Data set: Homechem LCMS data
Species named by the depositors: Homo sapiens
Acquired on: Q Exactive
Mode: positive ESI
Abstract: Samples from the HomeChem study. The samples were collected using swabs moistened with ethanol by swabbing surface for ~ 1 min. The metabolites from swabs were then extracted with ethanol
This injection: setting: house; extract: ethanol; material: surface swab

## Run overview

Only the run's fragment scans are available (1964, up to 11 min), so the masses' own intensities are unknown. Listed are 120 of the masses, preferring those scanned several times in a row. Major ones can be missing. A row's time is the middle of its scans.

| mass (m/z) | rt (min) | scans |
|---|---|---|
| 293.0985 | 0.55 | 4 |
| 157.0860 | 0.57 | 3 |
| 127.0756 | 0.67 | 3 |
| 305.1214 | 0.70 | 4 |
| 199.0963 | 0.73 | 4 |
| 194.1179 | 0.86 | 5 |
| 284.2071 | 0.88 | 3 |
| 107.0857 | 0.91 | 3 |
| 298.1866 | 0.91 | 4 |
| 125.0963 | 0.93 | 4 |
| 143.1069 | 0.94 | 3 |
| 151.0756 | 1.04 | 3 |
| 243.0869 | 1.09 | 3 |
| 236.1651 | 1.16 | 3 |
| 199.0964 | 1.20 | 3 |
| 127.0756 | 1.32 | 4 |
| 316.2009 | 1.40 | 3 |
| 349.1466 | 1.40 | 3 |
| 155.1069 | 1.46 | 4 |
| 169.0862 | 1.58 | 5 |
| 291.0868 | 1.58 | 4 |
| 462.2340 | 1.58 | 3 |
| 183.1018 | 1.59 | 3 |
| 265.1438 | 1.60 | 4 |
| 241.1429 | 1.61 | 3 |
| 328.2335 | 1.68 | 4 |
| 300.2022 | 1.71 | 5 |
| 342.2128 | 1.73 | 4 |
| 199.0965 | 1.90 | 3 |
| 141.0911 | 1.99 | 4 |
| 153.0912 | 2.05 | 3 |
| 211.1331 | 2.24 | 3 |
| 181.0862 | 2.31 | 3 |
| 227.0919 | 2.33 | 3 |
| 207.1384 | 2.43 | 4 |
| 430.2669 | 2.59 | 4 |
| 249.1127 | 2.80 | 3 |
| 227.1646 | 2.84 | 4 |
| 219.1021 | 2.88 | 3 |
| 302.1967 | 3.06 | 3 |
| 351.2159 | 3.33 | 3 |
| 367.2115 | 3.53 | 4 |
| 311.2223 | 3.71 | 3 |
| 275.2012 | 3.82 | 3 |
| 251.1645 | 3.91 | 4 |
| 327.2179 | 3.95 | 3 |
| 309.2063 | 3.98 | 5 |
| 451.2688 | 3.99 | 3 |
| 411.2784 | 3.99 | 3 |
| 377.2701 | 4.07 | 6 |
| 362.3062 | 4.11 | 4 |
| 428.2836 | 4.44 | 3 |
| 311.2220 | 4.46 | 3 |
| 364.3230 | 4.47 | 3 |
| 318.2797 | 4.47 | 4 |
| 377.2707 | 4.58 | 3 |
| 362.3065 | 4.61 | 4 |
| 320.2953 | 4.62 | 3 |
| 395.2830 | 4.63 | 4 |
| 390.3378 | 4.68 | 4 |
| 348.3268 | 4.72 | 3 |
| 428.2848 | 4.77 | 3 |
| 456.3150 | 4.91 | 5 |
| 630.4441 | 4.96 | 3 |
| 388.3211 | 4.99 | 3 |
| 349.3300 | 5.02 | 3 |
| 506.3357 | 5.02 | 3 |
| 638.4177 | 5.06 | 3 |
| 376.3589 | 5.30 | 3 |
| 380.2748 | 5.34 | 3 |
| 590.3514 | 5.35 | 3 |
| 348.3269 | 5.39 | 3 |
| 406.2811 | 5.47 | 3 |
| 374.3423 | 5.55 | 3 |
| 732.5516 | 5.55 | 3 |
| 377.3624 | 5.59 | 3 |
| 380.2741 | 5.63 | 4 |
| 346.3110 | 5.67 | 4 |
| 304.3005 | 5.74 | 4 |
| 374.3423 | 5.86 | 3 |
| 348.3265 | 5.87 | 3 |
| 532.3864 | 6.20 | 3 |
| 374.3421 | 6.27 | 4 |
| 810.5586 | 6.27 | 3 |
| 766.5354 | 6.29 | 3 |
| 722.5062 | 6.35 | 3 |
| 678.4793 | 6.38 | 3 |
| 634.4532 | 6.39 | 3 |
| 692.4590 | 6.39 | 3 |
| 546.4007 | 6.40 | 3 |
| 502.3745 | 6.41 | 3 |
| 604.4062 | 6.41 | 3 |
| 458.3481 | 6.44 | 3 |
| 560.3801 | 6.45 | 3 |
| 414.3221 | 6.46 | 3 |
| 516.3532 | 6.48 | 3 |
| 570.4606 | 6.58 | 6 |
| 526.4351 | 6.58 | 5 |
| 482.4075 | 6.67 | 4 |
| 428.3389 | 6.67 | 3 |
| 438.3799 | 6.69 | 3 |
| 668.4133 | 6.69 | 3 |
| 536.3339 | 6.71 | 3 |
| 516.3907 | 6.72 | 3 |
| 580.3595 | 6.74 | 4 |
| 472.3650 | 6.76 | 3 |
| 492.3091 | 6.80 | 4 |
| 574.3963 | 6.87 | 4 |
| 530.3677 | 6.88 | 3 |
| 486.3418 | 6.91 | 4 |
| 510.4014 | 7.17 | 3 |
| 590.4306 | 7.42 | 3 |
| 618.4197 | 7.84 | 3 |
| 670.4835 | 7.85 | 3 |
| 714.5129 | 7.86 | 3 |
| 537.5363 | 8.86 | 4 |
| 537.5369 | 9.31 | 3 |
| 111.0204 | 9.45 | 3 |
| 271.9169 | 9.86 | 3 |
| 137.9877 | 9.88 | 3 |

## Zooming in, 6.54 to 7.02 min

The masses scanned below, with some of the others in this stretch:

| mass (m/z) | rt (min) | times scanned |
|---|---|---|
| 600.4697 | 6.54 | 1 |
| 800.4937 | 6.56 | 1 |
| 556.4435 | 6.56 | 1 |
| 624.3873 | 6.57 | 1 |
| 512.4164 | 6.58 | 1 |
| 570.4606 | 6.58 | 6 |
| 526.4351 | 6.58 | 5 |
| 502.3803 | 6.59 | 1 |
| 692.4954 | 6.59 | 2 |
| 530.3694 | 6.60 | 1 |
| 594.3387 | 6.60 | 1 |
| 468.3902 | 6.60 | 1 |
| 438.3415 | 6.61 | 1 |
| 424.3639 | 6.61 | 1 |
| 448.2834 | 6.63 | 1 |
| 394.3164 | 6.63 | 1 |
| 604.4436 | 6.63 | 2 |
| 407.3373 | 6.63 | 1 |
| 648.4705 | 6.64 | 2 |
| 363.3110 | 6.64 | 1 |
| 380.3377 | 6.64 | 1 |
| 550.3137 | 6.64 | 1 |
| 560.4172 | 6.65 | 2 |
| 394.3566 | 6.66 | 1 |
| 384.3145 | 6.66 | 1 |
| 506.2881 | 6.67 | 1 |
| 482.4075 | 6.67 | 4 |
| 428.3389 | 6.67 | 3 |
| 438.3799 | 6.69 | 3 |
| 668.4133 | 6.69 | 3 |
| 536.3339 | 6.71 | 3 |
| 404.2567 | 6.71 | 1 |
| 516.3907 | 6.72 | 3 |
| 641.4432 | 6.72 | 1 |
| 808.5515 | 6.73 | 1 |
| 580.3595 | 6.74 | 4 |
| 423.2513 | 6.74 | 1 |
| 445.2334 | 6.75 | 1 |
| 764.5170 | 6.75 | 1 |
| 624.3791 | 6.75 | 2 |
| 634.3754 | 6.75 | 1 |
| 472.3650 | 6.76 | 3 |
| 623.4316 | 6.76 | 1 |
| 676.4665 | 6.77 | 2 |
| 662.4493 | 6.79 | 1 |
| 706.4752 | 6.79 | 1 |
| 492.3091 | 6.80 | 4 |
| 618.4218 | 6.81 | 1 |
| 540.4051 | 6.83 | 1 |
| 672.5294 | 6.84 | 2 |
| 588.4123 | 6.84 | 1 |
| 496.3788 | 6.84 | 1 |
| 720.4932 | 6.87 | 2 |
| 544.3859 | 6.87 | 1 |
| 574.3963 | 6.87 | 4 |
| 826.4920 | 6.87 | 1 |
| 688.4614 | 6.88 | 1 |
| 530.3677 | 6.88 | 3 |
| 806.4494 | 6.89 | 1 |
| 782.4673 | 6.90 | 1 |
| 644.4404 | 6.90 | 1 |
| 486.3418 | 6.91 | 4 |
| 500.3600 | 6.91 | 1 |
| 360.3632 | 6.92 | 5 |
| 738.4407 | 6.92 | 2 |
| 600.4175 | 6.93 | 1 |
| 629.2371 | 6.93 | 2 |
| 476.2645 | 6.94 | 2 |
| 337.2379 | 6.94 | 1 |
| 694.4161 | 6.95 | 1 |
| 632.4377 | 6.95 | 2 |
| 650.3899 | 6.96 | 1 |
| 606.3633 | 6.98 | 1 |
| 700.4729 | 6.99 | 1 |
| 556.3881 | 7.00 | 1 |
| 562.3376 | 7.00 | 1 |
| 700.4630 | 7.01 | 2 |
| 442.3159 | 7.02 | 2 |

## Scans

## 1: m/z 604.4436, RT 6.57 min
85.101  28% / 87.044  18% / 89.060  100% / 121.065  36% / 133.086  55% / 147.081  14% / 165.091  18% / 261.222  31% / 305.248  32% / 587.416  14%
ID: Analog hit: Nonoxynol-9 | CCCCCCCCCc1ccc(OCCOCCOCCOCCOCCOCCOCCOCCOCCO)cc1 | [M+NH4]+ | delta -30.0106 | -CH2O. That gives C32H58O9 ([M+NH4]+). The link is tentative.
Assigned peaks: m/z 85.101 C6H13+ | m/z 87.044 C4H7O2+ | m/z 121.065 C8H9O+ | m/z 147.081 C10H11O+ | m/z 165.091 C10H13O2+ | m/z 261.222 C18H29O+ | m/z 305.248 C20H33O2+ | m/z 587.416 C32H59O9+ (NH3 lost)

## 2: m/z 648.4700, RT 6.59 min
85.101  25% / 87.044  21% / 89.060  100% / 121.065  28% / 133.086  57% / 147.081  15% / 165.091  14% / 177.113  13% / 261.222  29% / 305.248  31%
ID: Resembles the [M+NH4]+ spectrum of Nonoxynol-9 (CCCCCCCCCc1ccc(OCCOCCOCCOCCOCCOCCOCCOCCOCCO)cc1, m/z 634.4525); the precursor differs by +CH2. Ion C34H66NO10+, neutral C34H62O10. Likely change: one more CH2 (methylated form or homolog).
Assigned peaks: m/z 85.101 C6H13+ | m/z 87.044 C4H7O2+ | m/z 121.065 C8H9O+ | m/z 147.081 C10H11O+ | m/z 165.091 C10H13O2+ | m/z 261.222 C18H29O+ | m/z 305.248 C20H33O2+

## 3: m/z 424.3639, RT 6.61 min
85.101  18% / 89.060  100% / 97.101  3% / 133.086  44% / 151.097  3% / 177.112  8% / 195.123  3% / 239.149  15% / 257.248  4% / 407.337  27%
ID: Likely Laureth-5, CCCCCCCCCCCCOCCOCCOCCOCCOCCO or a close isomer (C22H46O6, [M+NH4]+). Likely class: Organooxygen compounds.
Assigned peaks: m/z 85.101 C6H13+ | m/z 239.149 C10H23O6+ | m/z 407.337 C22H47O6+ (NH3 lost)

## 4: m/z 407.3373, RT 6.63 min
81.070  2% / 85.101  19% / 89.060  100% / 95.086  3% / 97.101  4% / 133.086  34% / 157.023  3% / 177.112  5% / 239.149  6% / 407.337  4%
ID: Comes out with scan 3, and the two masses fit one molecule, C22H46O6, as [M+NH4]+ there and [M+H]+ here. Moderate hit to Laureth-5, CCCCCCCCCCCCOCCOCCOCCOCCOCCO; C22H46O6 as [M+H]+. The formula is firmer than the structure. Chain isomers are possible. Compound class: Organooxygen compounds.
Assigned peaks: m/z 85.101 C6H13+ | m/z 97.101 C7H13+ | m/z 239.149 C10H23O6+ | m/z 407.337 precursor

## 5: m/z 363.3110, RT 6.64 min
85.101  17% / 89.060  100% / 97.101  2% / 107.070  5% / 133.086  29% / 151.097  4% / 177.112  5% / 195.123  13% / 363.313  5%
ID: The ion is C20H43O5+. Likely class: Organooxygen compounds.
Assigned peaks: m/z 85.101 C6H13+ | m/z 107.070 C4H11O3+ | m/z 151.097 C6H15O4+ | m/z 195.123 C8H19O5+ | m/z 363.313 precursor

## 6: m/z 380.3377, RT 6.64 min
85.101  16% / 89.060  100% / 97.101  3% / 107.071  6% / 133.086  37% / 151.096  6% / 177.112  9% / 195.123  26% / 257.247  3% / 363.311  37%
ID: Likely 3,6,9,12-Tetraoxatetracosan-1-ol, CCCCCCCCCCCCOCCOCCOCCOCCO or a close isomer (C20H42O5, [M+NH4]+). Likely class: Organooxygen compounds.
Assigned peaks: m/z 85.101 C6H13+ | m/z 107.071 C4H11O3+ | m/z 151.096 C6H15O4+ | m/z 195.123 C8H19O5+ | m/z 363.311 C20H43O5+ (NH3 lost)

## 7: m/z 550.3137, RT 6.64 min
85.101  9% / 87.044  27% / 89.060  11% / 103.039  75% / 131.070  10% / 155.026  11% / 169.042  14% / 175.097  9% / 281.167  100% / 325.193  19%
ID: Ranked ion formulas (unconfirmed): C26H49NO9P+ 0.56. Under C26H49NO9P+: assigned product ions: 325.193 C18H30O3P+, 175.097 C8H15O4+, 131.070 C6H11O3+, 103.039 C4H7O3+, 89.060 C4H9O2+, 87.044 C4H7O2+, 85.101 C6H13+. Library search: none.

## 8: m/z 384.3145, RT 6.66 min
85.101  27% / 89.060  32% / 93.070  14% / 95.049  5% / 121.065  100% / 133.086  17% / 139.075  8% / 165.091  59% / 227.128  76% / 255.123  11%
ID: Fragments with one fitting formula: 133.086 C6H13O3+, 121.065 C8H9O+, 93.070 C7H9+, 89.060 C4H9O2+, 85.101 C6H13+. Commonly read as 133.086 (polyethylene glycol unit), 89.060 (polyethylene glycol unit), though other structures fit. No confident formula. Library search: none.

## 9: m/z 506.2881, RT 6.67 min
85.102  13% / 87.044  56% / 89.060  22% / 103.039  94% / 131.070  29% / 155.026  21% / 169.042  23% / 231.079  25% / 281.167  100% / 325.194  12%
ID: Fragments with one fitting formula: 131.070 C6H11O3+, 103.039 C4H7O3+, 89.060 C4H9O2+, 87.044 C4H7O2+, 85.102 C6H13+. Commonly read as 89.060 (polyethylene glycol unit), though other structures fit. Ranked ion formulas (unconfirmed): C24H45NO8P+ 0.39. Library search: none.

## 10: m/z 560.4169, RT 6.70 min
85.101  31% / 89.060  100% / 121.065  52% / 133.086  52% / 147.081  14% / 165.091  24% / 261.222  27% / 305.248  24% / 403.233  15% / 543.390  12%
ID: Ion C30H58NO8+, likely [M+NH4]+ of C30H54O8; structure open.
Assigned peaks: m/z 85.101 C6H13+ | m/z 121.065 C8H9O+ | m/z 147.081 C10H11O+ | m/z 165.091 C10H13O2+ | m/z 261.222 C18H29O+ | m/z 305.248 C20H33O2+ | m/z 403.233 C20H35O8+ | m/z 543.390 C30H55O8+ (NH3 lost)

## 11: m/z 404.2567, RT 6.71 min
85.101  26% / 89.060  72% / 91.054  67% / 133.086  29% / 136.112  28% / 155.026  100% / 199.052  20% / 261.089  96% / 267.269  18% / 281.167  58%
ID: The ion is C21H39ClNO4+.
Assigned peaks: m/z 85.101 C6H13+ | m/z 91.054 C7H7+ | m/z 155.026 C8H8ClO+ | m/z 199.052 C10H12ClO2+ | m/z 261.089 C12H18ClO4+ | m/z 267.269 C18H35O+

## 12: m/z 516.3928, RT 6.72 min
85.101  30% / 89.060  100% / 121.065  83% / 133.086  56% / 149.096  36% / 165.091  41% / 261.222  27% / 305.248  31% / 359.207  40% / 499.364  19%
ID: Fragments with one fitting formula: 149.096 C10H13O+, 133.086 C6H13O3+, 121.065 C8H9O+, 89.060 C4H9O2+, 85.101 C6H13+. Commonly read as 133.086 (polyethylene glycol unit), 89.060 (polyethylene glycol unit), though other structures fit. No confident formula. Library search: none.

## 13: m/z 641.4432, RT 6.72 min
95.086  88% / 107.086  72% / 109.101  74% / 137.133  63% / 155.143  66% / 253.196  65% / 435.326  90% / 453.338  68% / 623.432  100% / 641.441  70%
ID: Tentative composition C39H61O7+. This ion alone may not settle the call.
Assigned peaks: m/z 95.086 C7H11+ | m/z 107.086 C8H11+ | m/z 109.101 C8H13+ | m/z 137.133 C10H17+ | m/z 155.143 C10H19O+ | m/z 253.196 C19H25+ | m/z 435.326 C30H43O2+ | m/z 453.338 C30H45O3+ | m/z 623.432 C39H59O6+ (H2O lost) | m/z 641.441 precursor

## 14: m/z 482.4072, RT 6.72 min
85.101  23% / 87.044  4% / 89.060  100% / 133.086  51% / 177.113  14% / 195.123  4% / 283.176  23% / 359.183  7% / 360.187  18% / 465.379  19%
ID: Ion C25H56NO7+, likely [M+NH4]+ of C25H52O7; structure open. Likely class: Organooxygen compounds.
Assigned peaks: m/z 85.101 C6H13+ | m/z 283.176 C12H27O7+ | m/z 465.379 C25H53O7+ (NH3 lost)

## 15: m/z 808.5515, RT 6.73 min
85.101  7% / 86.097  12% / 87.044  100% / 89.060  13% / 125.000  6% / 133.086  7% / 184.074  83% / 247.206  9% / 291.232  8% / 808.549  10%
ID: Fragments with one fitting formula: 133.086 C6H13O3+, 89.060 C4H9O2+, 87.044 C4H7O2+, 86.097 C5H12N+, 85.101 C6H13+. No confident formula. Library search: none.

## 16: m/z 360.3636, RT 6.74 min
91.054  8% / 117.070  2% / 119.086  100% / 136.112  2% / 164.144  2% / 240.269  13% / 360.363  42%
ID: The ion is C25H46N+. Likely class: Benzene and substituted derivatives.
Assigned peaks: m/z 91.054 C7H7+ | m/z 119.086 C9H11+ | m/z 240.269 C16H34N+ | m/z 360.363 precursor

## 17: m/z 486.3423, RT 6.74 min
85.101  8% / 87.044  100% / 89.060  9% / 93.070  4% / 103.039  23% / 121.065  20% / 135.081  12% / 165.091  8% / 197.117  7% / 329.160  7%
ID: Ion C26H48NO7+, likely [M+NH4]+ of C26H44O7; structure open.
Assigned peaks: m/z 85.101 C6H13+ | m/z 87.044 C4H7O2+ | m/z 93.070 C7H9+ | m/z 103.039 C4H7O3+ | m/z 121.065 C8H9O+ | m/z 135.081 C9H11O+ | m/z 165.091 C10H13O2+ | m/z 197.117 C11H17O3+ | m/z 329.160 C16H25O7+

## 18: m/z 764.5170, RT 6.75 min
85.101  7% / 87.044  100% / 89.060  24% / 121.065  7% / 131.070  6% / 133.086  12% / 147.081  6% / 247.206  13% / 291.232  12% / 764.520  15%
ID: Tentatively CCCCCCCCCc1ccc(OCCOCCOCCOCCOCCOCCOCCOCCOCCOCCOCCOC(C)=O)cc1 (C39H70O13, [M+NH4]+). Likely class: Phenol ethers.
Chance of each structure for C39H70O13 [M+NH4]+: 0.64 CCCCCCCCCc1ccc(OCCOCCOCCOCCOCCOCCOCCOCCOCCOCCOCCOC(C)=O)cc1 | 0.36 something else
Assigned peaks: m/z 85.101 C6H13+ | m/z 87.044 C4H7O2+ | m/z 89.060 C4H9O2+ | m/z 121.065 C8H9O+ | m/z 131.070 C6H11O3+ | m/z 133.086 C6H13O3+ | m/z 147.081 C10H11O+ | m/z 247.206 C17H27O+ | m/z 291.232 C19H31O2+ | m/z 764.520 precursor

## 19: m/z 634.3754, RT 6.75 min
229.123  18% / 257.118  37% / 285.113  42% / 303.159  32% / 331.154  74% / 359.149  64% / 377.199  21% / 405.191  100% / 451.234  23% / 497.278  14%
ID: Ranked ion formulas (unconfirmed): C38H52NO7+ 0.52. The first would be C38H51NO7 as [M+H]+. Under C38H52NO7+: peaks explained: 405.191 C22H29O7+, 359.149 C20H23O6+, 331.154 C19H23O5+, 303.159 C18H23O4+, 285.113 C17H17O4+, 257.118 C16H17O3+, 229.123 C15H17O2+. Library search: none.

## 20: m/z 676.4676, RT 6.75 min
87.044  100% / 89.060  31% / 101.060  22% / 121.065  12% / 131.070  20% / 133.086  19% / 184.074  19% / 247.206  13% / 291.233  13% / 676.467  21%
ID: Tentatively CCCCCCCCCc1ccc(OCCOCCOCCOCCOCCOCCOCCOCCOCCOC(C)=O)cc1 (C35H62O11, [M+NH4]+).
Chance of each structure for C35H62O11 [M+NH4]+: 0.62 CCCCCCCCCc1ccc(OCCOCCOCCOCCOCCOCCOCCOCCOCCOC(C)=O)cc1 | 0.38 something else
Assigned peaks: m/z 87.044 C4H7O2+ | m/z 89.060 C4H9O2+ | m/z 101.060 C5H9O2+ | m/z 121.065 C8H9O+ | m/z 131.070 C6H11O3+ | m/z 133.086 C6H13O3+ | m/z 247.206 C17H27O+ | m/z 291.233 C19H31O2+ | m/z 676.467 precursor

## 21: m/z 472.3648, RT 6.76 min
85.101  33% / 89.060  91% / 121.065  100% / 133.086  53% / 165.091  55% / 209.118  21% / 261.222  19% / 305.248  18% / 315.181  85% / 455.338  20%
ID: Ion C26H50NO6+, likely [M+NH4]+ of C26H46O6; structure open. Likely class: Benzene and substituted derivatives.
Chance of each structure for C26H46O6 [M+NH4]+: 0.07 CCCCCCCC(C)(C)c1ccc(OCCOCCOCCOCCOCCO)cc1 (in silico) | 0.06 CCCCCCCCCCc1ccc(OCCOCCOCCOCCOCCO)cc1 (in silico) | 0.87 something else
Assigned peaks: m/z 85.101 C6H13+ | m/z 121.065 C8H9O+ | m/z 165.091 C10H13O2+ | m/z 209.118 C12H17O3+ | m/z 315.181 C16H27O6+ | m/z 455.338 C26H47O6+ (NH3 lost)

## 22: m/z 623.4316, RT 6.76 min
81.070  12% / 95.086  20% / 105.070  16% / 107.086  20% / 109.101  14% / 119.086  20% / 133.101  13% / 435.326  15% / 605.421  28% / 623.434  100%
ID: The ion is C39H59O6+.
Assigned peaks: m/z 81.070 C6H9+ | m/z 95.086 C7H11+ | m/z 105.070 C8H9+ | m/z 107.086 C8H11+ | m/z 109.101 C8H13+ | m/z 119.086 C9H11+ | m/z 133.101 C10H13+ | m/z 435.326 C30H43O2+ | m/z 605.421 C39H57O5+ (H2O lost) | m/z 623.434 precursor

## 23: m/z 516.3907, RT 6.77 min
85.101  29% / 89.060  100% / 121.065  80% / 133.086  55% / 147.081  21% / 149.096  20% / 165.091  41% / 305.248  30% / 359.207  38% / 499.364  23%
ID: [M+NH4]+ of C28H50O7; a weak lead is CCCCCCCCCCc1ccc(OCCOCCOCCOCCOCCOCCO)cc1 or something close to it.
Chance of each structure for C28H50O7 [M+NH4]+: 0.30 CCCCCCCCCCc1ccc(OCCOCCOCCOCCOCCOCCO)cc1 | 0.03 CCCCCCCC(C)(C)c1ccc(OCCOCCOCCOCCOCCOCCO)cc1 (in silico) | 0.67 something else
Assigned peaks: m/z 85.101 C6H13+ | m/z 121.065 C8H9O+ | m/z 147.081 C10H11O+ | m/z 149.096 C10H13O+ | m/z 165.091 C10H13O2+ | m/z 359.207 C18H31O7+ | m/z 499.364 C28H51O7+ (NH3 lost)

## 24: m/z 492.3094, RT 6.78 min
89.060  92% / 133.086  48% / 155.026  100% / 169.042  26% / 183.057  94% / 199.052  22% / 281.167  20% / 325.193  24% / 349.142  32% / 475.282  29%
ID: Ion C25H47ClNO6+, likely [M+NH4]+ of C25H43ClO6; structure open.
Chance of each structure for C25H43ClO6 [M+NH4]+: 0.13 CCCCCCCCCc1ccc(OCCOCCOCCOCCOCCO)c(Cl)c1 (in silico) | 0.05 CCCCCCC(C)(C)c1ccc(OCCOCCOCCOCCOCCO)c(Cl)c1 (in silico) | 0.82 something else
Assigned peaks: m/z 155.026 C8H8ClO+ | m/z 169.042 C9H10ClO+ | m/z 183.057 C10H12ClO+ | m/z 199.052 C10H12ClO2+ | m/z 349.142 C16H26ClO6+ | m/z 475.282 C25H44ClO6+ (NH3 lost)

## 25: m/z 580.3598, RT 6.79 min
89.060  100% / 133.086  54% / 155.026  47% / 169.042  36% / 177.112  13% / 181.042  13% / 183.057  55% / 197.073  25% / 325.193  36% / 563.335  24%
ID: Ion C29H55ClNO8+, likely [M+NH4]+ of C29H51ClO8; structure open.
Chance of each structure for C29H51ClO8 [M+NH4]+: 0.16 CCCCCCCCCc1ccc(OCCOCCOCCOCCOCCOCCOCCO)c(Cl)c1 (in silico) | 0.84 something else
Assigned peaks: m/z 155.026 C8H8ClO+ | m/z 169.042 C9H10ClO+ | m/z 181.042 C10H10ClO+ | m/z 183.057 C10H12ClO+ | m/z 197.073 C11H14ClO+ | m/z 563.335 C29H52ClO8+ (NH3 lost)

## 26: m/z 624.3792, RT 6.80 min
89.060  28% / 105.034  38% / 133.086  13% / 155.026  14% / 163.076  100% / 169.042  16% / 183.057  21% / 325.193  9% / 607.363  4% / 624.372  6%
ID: Fragments with one fitting formula: 133.086 C6H13O3+, 89.060 C4H9O2+. Commonly read as 89.060 (polyethylene glycol unit), though other structures fit. Ranked ion formulas (unconfirmed): C30H60NO8P2+ 0.21. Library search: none.

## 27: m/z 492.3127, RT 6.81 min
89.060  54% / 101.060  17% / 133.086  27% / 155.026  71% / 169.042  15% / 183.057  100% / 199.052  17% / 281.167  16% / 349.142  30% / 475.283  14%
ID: Ion C25H47ClNO6+, likely [M+NH4]+ of C25H43ClO6; structure open.
Chance of each structure for C25H43ClO6 [M+NH4]+: 0.13 CCCCCCCCCc1ccc(OCCOCCOCCOCCOCCO)c(Cl)c1 (in silico) | 0.05 CCCCCCC(C)(C)c1ccc(OCCOCCOCCOCCOCCO)c(Cl)c1 (in silico) | 0.82 something else
Assigned peaks: m/z 101.060 C5H9O2+ | m/z 155.026 C8H8ClO+ | m/z 169.042 C9H10ClO+ | m/z 183.057 C10H12ClO+ | m/z 199.052 C10H12ClO2+ | m/z 349.142 C16H26ClO6+ | m/z 475.283 C25H44ClO6+ (NH3 lost)

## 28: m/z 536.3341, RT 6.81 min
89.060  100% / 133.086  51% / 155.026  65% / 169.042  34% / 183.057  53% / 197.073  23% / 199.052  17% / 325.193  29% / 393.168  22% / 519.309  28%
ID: Neutral losses: NH3 to 519.309. Ranked ion formulas (unconfirmed): C26H51NO8P+ 0.53. Under C26H51NO8P+: peaks explained: 519.309 C26H48O8P+, 393.168 C17H30O8P+, 199.052 C9H12O3P+, 133.086 C6H13O3+, 89.060 C4H9O2+. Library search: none.

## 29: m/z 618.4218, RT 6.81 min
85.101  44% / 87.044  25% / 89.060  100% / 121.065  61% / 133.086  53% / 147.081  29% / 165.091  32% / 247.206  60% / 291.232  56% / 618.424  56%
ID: Ion C32H60NO10+, likely [M+NH4]+ of C32H56O10; structure open.
Chance of each structure for C32H56O10 [M+NH4]+: 0.48 CCCCCCCCCc1ccc(OCCOCCOCCOCCOCCOCCOCCOCCC(=O)O)cc1 | 0.06 CCCCCCCCCc1ccc(OCCOCCOCCOCCOCCOCCOCCOCC(=O)OC)cc1 | 0.46 something else
Assigned peaks: m/z 85.101 C6H13+ | m/z 87.044 C4H7O2+ | m/z 89.060 C4H9O2+ | m/z 121.065 C8H9O+ | m/z 133.086 C6H13O3+ | m/z 147.081 C10H11O+ | m/z 165.091 C10H13O2+ | m/z 247.206 C17H27O+ | m/z 291.232 C19H31O2+ | m/z 618.424 precursor

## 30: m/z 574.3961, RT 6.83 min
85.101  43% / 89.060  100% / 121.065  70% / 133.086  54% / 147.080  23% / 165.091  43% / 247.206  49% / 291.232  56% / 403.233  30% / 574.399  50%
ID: [M+NH4]+ of C30H52O9; a weak lead is CCCCCCCCCc1ccc(OCCOCCOCCOCCOCCOCCOCCC(=O)O)cc1 or something close to it.
Chance of each structure for C30H52O9 [M+NH4]+: 0.29 CCCCCCCCCc1ccc(OCCOCCOCCOCCOCCOCCOCCC(=O)O)cc1 | 0.04 CCCCCCCCCc1ccc(OCCOCCOCCOCCOCCOCCOCCOC=O)cc1 (in silico) | 0.67 something else
Assigned peaks: m/z 85.101 C6H13+ | m/z 89.060 C4H9O2+ | m/z 121.065 C8H9O+ | m/z 133.086 C6H13O3+ | m/z 147.080 C10H11O+ | m/z 165.091 C10H13O2+ | m/z 247.206 C17H27O+ | m/z 291.232 C19H31O2+ | m/z 403.233 C20H35O8+ | m/z 574.399 precursor

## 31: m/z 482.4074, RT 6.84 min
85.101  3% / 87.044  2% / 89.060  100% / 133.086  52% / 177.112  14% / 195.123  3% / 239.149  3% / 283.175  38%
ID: Ion C25H56NO7+, likely [M+NH4]+ of C25H52O7; structure open. Likely class: Organooxygen compounds.
Chance of each structure for C25H52O7 [M+NH4]+: 0.27 CCCCCCCCCCCCCOCCOCCOCCOCCOCCOCCO | 0.08 CCCCCCCCCCCC(C)OCCOCCOCCOCCOCCOCCO (in silico) | 0.65 something else
Assigned peaks: m/z 283.175 C12H27O7+

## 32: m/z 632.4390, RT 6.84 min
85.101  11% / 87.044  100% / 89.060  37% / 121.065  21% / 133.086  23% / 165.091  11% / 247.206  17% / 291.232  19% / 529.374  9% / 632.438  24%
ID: Tentatively CCCCCCCCCc1ccc(OCCOCCOCCOCCOCCOCCOCCOCCOC(C)=O)cc1 (C33H58O10, [M+NH4]+). Likely class: Phenol ethers.
Chance of each structure for C33H58O10 [M+NH4]+: 0.63 CCCCCCCCCc1ccc(OCCOCCOCCOCCOCCOCCOCCOCCOC(C)=O)cc1 | 0.05 CCCCCCCCCc1ccc(OCCOCCOCCOCCOCCOCCOCCOCCOCC=O)cc1 | 0.32 something else
Assigned peaks: m/z 85.101 C6H13+ | m/z 87.044 C4H7O2+ | m/z 89.060 C4H9O2+ | m/z 121.065 C8H9O+ | m/z 133.086 C6H13O3+ | m/z 165.091 C10H13O2+ | m/z 247.206 C17H27O+ | m/z 291.232 C19H31O2+ | m/z 529.374 C29H53O8+ | m/z 632.438 precursor

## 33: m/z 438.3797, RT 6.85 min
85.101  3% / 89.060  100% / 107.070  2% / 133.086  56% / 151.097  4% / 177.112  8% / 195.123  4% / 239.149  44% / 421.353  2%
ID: Ion C23H52NO6+, likely [M+NH4]+ of C23H48O6; structure open. Likely class: Organooxygen compounds.
Chance of each structure for C23H48O6 [M+NH4]+: 0.20 2-[2-[2-[2-(2-tridecoxyethoxy)ethoxy]ethoxy]ethoxy]ethanol, CCCCCCCCCCCCCOCCOCCOCCOCCOCCO | 0.11 CCCCCCCCCCCC(C)OCCOCCOCCOCCOCCO (in silico) | 0.69 something else
Assigned peaks: m/z 151.097 C6H15O4+ | m/z 239.149 C10H23O6+

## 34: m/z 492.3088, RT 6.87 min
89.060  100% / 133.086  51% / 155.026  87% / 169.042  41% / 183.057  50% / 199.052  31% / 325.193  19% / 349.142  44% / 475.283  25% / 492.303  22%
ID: Ion C25H47ClNO6+, likely [M+NH4]+ of C25H43ClO6; structure open.
Chance of each structure for C25H43ClO6 [M+NH4]+: 0.13 CCCCCCCCCc1ccc(OCCOCCOCCOCCOCCO)c(Cl)c1 (in silico) | 0.05 CCCCCCC(C)(C)c1ccc(OCCOCCOCCOCCOCCO)c(Cl)c1 (in silico) | 0.82 something else
Assigned peaks: m/z 155.026 C8H8ClO+ | m/z 169.042 C9H10ClO+ | m/z 183.057 C10H12ClO+ | m/z 199.052 C10H12ClO2+ | m/z 349.142 C16H26ClO6+ | m/z 475.283 C25H44ClO6+ (NH3 lost)

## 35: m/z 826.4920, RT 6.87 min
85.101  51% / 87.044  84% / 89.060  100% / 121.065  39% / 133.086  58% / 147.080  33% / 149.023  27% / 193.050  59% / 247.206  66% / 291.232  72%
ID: Fragments with one fitting formula: 133.086 C6H13O3+, 121.065 C8H9O+, 89.060 C4H9O2+, 87.044 C4H7O2+, 85.101 C6H13+. Commonly read as 133.086 (polyethylene glycol unit), 89.060 (polyethylene glycol unit), though other structures fit. No confident formula. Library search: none.

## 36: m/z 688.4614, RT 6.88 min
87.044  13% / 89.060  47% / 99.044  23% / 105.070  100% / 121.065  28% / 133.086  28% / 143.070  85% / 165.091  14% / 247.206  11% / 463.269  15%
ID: Fragments with one fitting formula: 143.070 C7H11O3+, 133.086 C6H13O3+, 121.065 C8H9O+, 105.070 C8H9+, 99.044 C5H7O2+, 89.060 C4H9O2+, 87.044 C4H7O2+. Commonly read as 133.086 (polyethylene glycol unit), 89.060 (polyethylene glycol unit), though other structures fit. Ranked ion formulas (unconfirmed): C36H66NO11+ 0.13. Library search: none.

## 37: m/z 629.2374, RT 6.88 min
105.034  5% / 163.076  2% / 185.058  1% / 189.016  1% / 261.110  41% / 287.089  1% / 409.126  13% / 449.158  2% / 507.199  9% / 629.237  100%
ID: Ion C34H38NaO10+, likely [M+Na]+ of C34H38O10; structure open.
Assigned peaks: m/z 105.034 C7H5O+ | m/z 163.076 C10H11O2+ | m/z 261.110 C13H18NaO4+ | m/z 409.126 C21H22NaO7+ | m/z 507.199 C27H32NaO8+ | m/z 629.237 precursor

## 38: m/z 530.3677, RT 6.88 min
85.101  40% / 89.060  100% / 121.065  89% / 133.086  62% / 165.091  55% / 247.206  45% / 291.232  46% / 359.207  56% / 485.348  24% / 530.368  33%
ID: Tentative composition C26H53NNaO8+. This ion alone may not settle the call.
Assigned peaks: m/z 85.101 C6H13+ | m/z 89.060 C4H9O2+ | m/z 121.065 C8H9O+ | m/z 133.086 C6H13O3+ | m/z 165.091 C10H13O2+ | m/z 247.206 C17H27O+ | m/z 291.232 C19H31O2+ | m/z 530.368 precursor

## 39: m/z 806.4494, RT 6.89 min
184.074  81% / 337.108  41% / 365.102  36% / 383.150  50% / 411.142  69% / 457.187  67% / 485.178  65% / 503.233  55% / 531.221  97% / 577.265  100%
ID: No confident formula. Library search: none.

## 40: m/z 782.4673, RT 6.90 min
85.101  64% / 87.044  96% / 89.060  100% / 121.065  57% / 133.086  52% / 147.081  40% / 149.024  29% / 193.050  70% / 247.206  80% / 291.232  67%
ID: Fragments with one fitting formula: 133.086 C6H13O3+, 121.065 C8H9O+, 89.060 C4H9O2+, 87.044 C4H7O2+, 85.101 C6H13+. Commonly read as 133.086 (polyethylene glycol unit), 89.060 (polyethylene glycol unit), though other structures fit. No confident formula. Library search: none.

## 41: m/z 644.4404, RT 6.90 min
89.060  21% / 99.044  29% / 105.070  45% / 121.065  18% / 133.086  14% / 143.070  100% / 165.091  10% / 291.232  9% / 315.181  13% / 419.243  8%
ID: Fragments with one fitting formula: 143.070 C7H11O3+, 133.086 C6H13O3+, 121.065 C8H9O+, 105.070 C8H9+, 99.044 C5H7O2+, 89.060 C4H9O2+. Commonly read as 89.060 (polyethylene glycol unit), though other structures fit. Ranked ion formulas (unconfirmed): C34H62NO10+ 0.08. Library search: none.

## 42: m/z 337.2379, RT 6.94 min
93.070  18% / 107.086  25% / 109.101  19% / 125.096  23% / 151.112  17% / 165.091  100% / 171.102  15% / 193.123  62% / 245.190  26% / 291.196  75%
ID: The ion is C20H33O4+.
Assigned peaks: m/z 93.070 C7H9+ | m/z 107.086 C8H11+ | m/z 109.101 C8H13+ | m/z 125.096 C8H13O+ | m/z 151.112 C10H15O+ | m/z 165.091 C10H13O2+ | m/z 171.102 C9H15O3+ | m/z 193.123 C12H17O2+ | m/z 245.190 C17H25O+ (C3H8O3 lost) | m/z 291.196 C18H27O3+ (C2H6O lost)

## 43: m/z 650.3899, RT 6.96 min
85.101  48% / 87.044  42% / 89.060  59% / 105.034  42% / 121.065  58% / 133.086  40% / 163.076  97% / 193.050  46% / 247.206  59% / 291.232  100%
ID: Fragments with one fitting formula: 133.086 C6H13O3+, 121.065 C8H9O+, 89.060 C4H9O2+, 87.044 C4H7O2+, 85.101 C6H13+. Commonly read as 133.086 (polyethylene glycol unit), 89.060 (polyethylene glycol unit), though other structures fit. Ranked ion formulas (unconfirmed): C35H56NO10+ 0.49. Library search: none.

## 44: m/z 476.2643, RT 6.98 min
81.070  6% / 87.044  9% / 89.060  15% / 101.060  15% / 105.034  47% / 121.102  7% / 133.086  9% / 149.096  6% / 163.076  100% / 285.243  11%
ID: Ion C26H38NO7+, likely [M+NH4]+ of C26H34O7; structure open. Likely class: Benzene and substituted derivatives.
Chance of each structure for C26H34O7 [M+NH4]+: 0.44 CC(COC(=O)c1ccccc1)OCC(C)OCC(C)OCC(C)OC(=O)c1ccccc1 | 0.56 something else
Assigned peaks: m/z 81.070 C6H9+ | m/z 87.044 C4H7O2+ | m/z 101.060 C5H9O2+ | m/z 105.034 C7H5O+ | m/z 121.102 C9H13+ | m/z 149.096 C10H13O+ | m/z 163.076 C10H11O2+ | m/z 285.243 C17H33O3+

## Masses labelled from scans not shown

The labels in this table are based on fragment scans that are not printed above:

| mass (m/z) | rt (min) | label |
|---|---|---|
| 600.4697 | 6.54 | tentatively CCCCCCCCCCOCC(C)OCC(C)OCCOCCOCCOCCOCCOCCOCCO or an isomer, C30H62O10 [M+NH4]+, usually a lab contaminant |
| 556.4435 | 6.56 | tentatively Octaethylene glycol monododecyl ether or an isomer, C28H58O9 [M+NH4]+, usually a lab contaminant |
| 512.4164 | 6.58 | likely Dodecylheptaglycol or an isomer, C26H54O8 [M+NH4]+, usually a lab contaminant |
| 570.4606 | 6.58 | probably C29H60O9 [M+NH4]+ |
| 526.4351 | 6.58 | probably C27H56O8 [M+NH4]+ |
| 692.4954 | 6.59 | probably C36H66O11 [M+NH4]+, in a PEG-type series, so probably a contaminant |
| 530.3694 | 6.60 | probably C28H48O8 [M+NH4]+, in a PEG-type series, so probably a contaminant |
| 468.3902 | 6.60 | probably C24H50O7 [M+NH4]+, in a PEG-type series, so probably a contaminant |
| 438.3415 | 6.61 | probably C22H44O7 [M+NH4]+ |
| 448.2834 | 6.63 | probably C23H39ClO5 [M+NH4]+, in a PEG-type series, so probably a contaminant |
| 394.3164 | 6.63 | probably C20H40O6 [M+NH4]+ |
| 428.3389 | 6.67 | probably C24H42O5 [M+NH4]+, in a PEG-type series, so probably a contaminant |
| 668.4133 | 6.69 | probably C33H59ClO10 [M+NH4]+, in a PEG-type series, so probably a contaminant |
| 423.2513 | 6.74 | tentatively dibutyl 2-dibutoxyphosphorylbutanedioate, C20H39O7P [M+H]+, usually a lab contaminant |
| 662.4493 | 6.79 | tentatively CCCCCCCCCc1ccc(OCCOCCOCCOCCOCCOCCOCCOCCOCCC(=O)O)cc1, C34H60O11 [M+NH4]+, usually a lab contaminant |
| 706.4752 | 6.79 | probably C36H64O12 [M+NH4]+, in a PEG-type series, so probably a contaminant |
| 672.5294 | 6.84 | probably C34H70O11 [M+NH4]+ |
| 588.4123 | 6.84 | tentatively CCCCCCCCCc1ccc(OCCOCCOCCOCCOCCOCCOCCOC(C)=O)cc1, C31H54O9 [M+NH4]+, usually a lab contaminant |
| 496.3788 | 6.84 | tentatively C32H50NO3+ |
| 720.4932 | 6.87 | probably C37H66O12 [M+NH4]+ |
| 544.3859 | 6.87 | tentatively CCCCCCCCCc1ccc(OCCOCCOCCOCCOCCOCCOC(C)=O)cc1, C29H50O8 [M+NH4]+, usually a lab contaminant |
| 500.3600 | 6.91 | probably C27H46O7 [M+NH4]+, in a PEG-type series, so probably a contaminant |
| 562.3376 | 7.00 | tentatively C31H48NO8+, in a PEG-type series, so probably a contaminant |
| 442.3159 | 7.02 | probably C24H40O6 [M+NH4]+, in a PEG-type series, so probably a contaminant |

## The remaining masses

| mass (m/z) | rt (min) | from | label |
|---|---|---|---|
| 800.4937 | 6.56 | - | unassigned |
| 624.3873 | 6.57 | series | probably an ethoxylated polymer, one of a series 44.026 Da apart in neutral mass |
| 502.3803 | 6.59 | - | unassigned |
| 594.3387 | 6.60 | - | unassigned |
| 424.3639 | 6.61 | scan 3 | likely Laureth-5 or an isomer, C22H46O6 [M+NH4]+, usually a lab contaminant |
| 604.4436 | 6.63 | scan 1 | probably C32H58O9 [M+NH4]+, in a PEG-type series, so probably a contaminant |
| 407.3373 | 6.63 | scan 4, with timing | probably [M+H]+ of the molecule that gives 424.3639 (likely Laureth-5 or an isomer), usually a lab contaminant |
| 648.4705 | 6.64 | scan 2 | probably C34H62O10 [M+NH4]+, in a PEG-type series, so probably a contaminant |
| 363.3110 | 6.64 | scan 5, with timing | probably [M+H]+ of the molecule that gives 380.3377 (likely 3,6,9,12-Tetraoxatetracosan-1-ol or an isomer), usually a lab contaminant |
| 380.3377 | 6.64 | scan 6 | likely 3,6,9,12-Tetraoxatetracosan-1-ol or an isomer, C20H42O5 [M+NH4]+, usually a lab contaminant |
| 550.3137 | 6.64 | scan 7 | unassigned |
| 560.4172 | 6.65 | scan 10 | probably C30H54O8 [M+NH4]+, in a PEG-type series, so probably a contaminant |
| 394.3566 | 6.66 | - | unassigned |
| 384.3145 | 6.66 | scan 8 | unassigned |
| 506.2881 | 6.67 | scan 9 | unassigned |
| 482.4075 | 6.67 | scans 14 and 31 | probably C25H52O7 [M+NH4]+ |
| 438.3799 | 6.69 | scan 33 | probably C23H48O6 [M+NH4]+ |
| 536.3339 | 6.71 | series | probably an ethoxylated polymer, one of a series 44.026 Da apart in neutral mass |
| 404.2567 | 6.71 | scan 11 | C21H39ClNO4+, in a PEG-type series, so probably a contaminant |
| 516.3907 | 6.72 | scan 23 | tentatively CCCCCCCCCCc1ccc(OCCOCCOCCOCCOCCOCCO)cc1 or an isomer, C28H50O7 [M+NH4]+, usually a lab contaminant |
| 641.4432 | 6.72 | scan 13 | tentatively C39H61O7+ |
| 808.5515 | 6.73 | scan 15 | unassigned |
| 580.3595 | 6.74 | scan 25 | probably C29H51ClO8 [M+NH4]+, in a PEG-type series, so probably a contaminant |
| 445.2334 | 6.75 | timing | probably [M+Na]+ of the molecule that gives 423.2513 (tentatively dibutyl 2-dibutoxyphosphorylbutanedioate), usually a lab contaminant |
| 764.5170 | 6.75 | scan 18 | tentatively CCCCCCCCCc1ccc(OCCOCCOCCOCCOCCOCCOCCOCCOCCOCCOCCOC(C)=O)cc1, C39H70O13 [M+NH4]+, usually a lab contaminant |
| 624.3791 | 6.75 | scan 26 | unassigned |
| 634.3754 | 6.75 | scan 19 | unassigned |
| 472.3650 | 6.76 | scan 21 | probably C26H46O6 [M+NH4]+, in a PEG-type series, so probably a contaminant |
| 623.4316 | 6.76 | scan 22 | C39H59O6+ |
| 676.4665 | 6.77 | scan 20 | tentatively CCCCCCCCCc1ccc(OCCOCCOCCOCCOCCOCCOCCOCCOCCOC(C)=O)cc1, C35H62O11 [M+NH4]+, usually a lab contaminant |
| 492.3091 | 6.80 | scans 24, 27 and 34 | probably C25H43ClO6 [M+NH4]+, in a PEG-type series, so probably a contaminant |
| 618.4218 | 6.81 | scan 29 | probably C32H56O10 [M+NH4]+, in a PEG-type series, so probably a contaminant |
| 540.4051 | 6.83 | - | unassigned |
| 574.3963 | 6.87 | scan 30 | tentatively CCCCCCCCCc1ccc(OCCOCCOCCOCCOCCOCCOCCC(=O)O)cc1 or an isomer, C30H52O9 [M+NH4]+, usually a lab contaminant |
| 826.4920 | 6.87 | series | probably an ethoxylated polymer, one of a series 44.026 Da apart in neutral mass |
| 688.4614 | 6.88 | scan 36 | unassigned |
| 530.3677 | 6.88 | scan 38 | tentatively C26H53NNaO8+, in a PEG-type series, so probably a contaminant |
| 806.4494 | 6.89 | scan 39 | unassigned |
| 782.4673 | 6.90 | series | probably an ethoxylated polymer, one of a series 44.026 Da apart in neutral mass |
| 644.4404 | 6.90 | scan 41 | unassigned |
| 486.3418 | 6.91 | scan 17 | probably C26H44O7 [M+NH4]+, in a PEG-type series, so probably a contaminant |
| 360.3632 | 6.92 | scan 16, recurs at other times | C25H46N+ (perhaps background, or a peak's tail) |
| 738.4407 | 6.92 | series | probably an ethoxylated polymer, one of a series 44.026 Da apart in neutral mass |
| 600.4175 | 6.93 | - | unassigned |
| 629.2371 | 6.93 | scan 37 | probably C34H38O10 [M+Na]+ |
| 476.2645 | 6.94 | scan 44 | probably C26H34O7 [M+NH4]+ |
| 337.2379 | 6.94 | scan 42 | C20H33O4+ |
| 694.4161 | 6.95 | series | probably an ethoxylated polymer, one of a series 44.026 Da apart in neutral mass |
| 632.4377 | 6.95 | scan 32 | tentatively CCCCCCCCCc1ccc(OCCOCCOCCOCCOCCOCCOCCOCCOC(C)=O)cc1, C33H58O10 [M+NH4]+, usually a lab contaminant |
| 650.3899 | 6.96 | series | probably an ethoxylated polymer, one of a series 44.026 Da apart in neutral mass |
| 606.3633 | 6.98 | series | probably an ethoxylated polymer, one of a series 44.026 Da apart in neutral mass |
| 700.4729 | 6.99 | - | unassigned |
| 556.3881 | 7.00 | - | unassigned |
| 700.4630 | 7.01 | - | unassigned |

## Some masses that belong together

- At 6.61 min, 2 masses probably come from one molecule, likely Laureth-5 or an isomer (C22H46O6), usually a lab contaminant: 424.3639 [M+NH4]+ and 407.3373 [M+H]+.
- At 6.64 min, 2 masses probably come from one molecule, likely 3,6,9,12-Tetraoxatetracosan-1-ol or an isomer (C20H42O5), usually a lab contaminant: 380.3377 [M+NH4]+ and 363.3110 [M+H]+.
- At 6.74 min, 2 masses probably come from one molecule, tentatively dibutyl 2-dibutoxyphosphorylbutanedioate (C20H39O7P), usually a lab contaminant: 423.2513 [M+H]+ and 445.2334 [M+Na]+.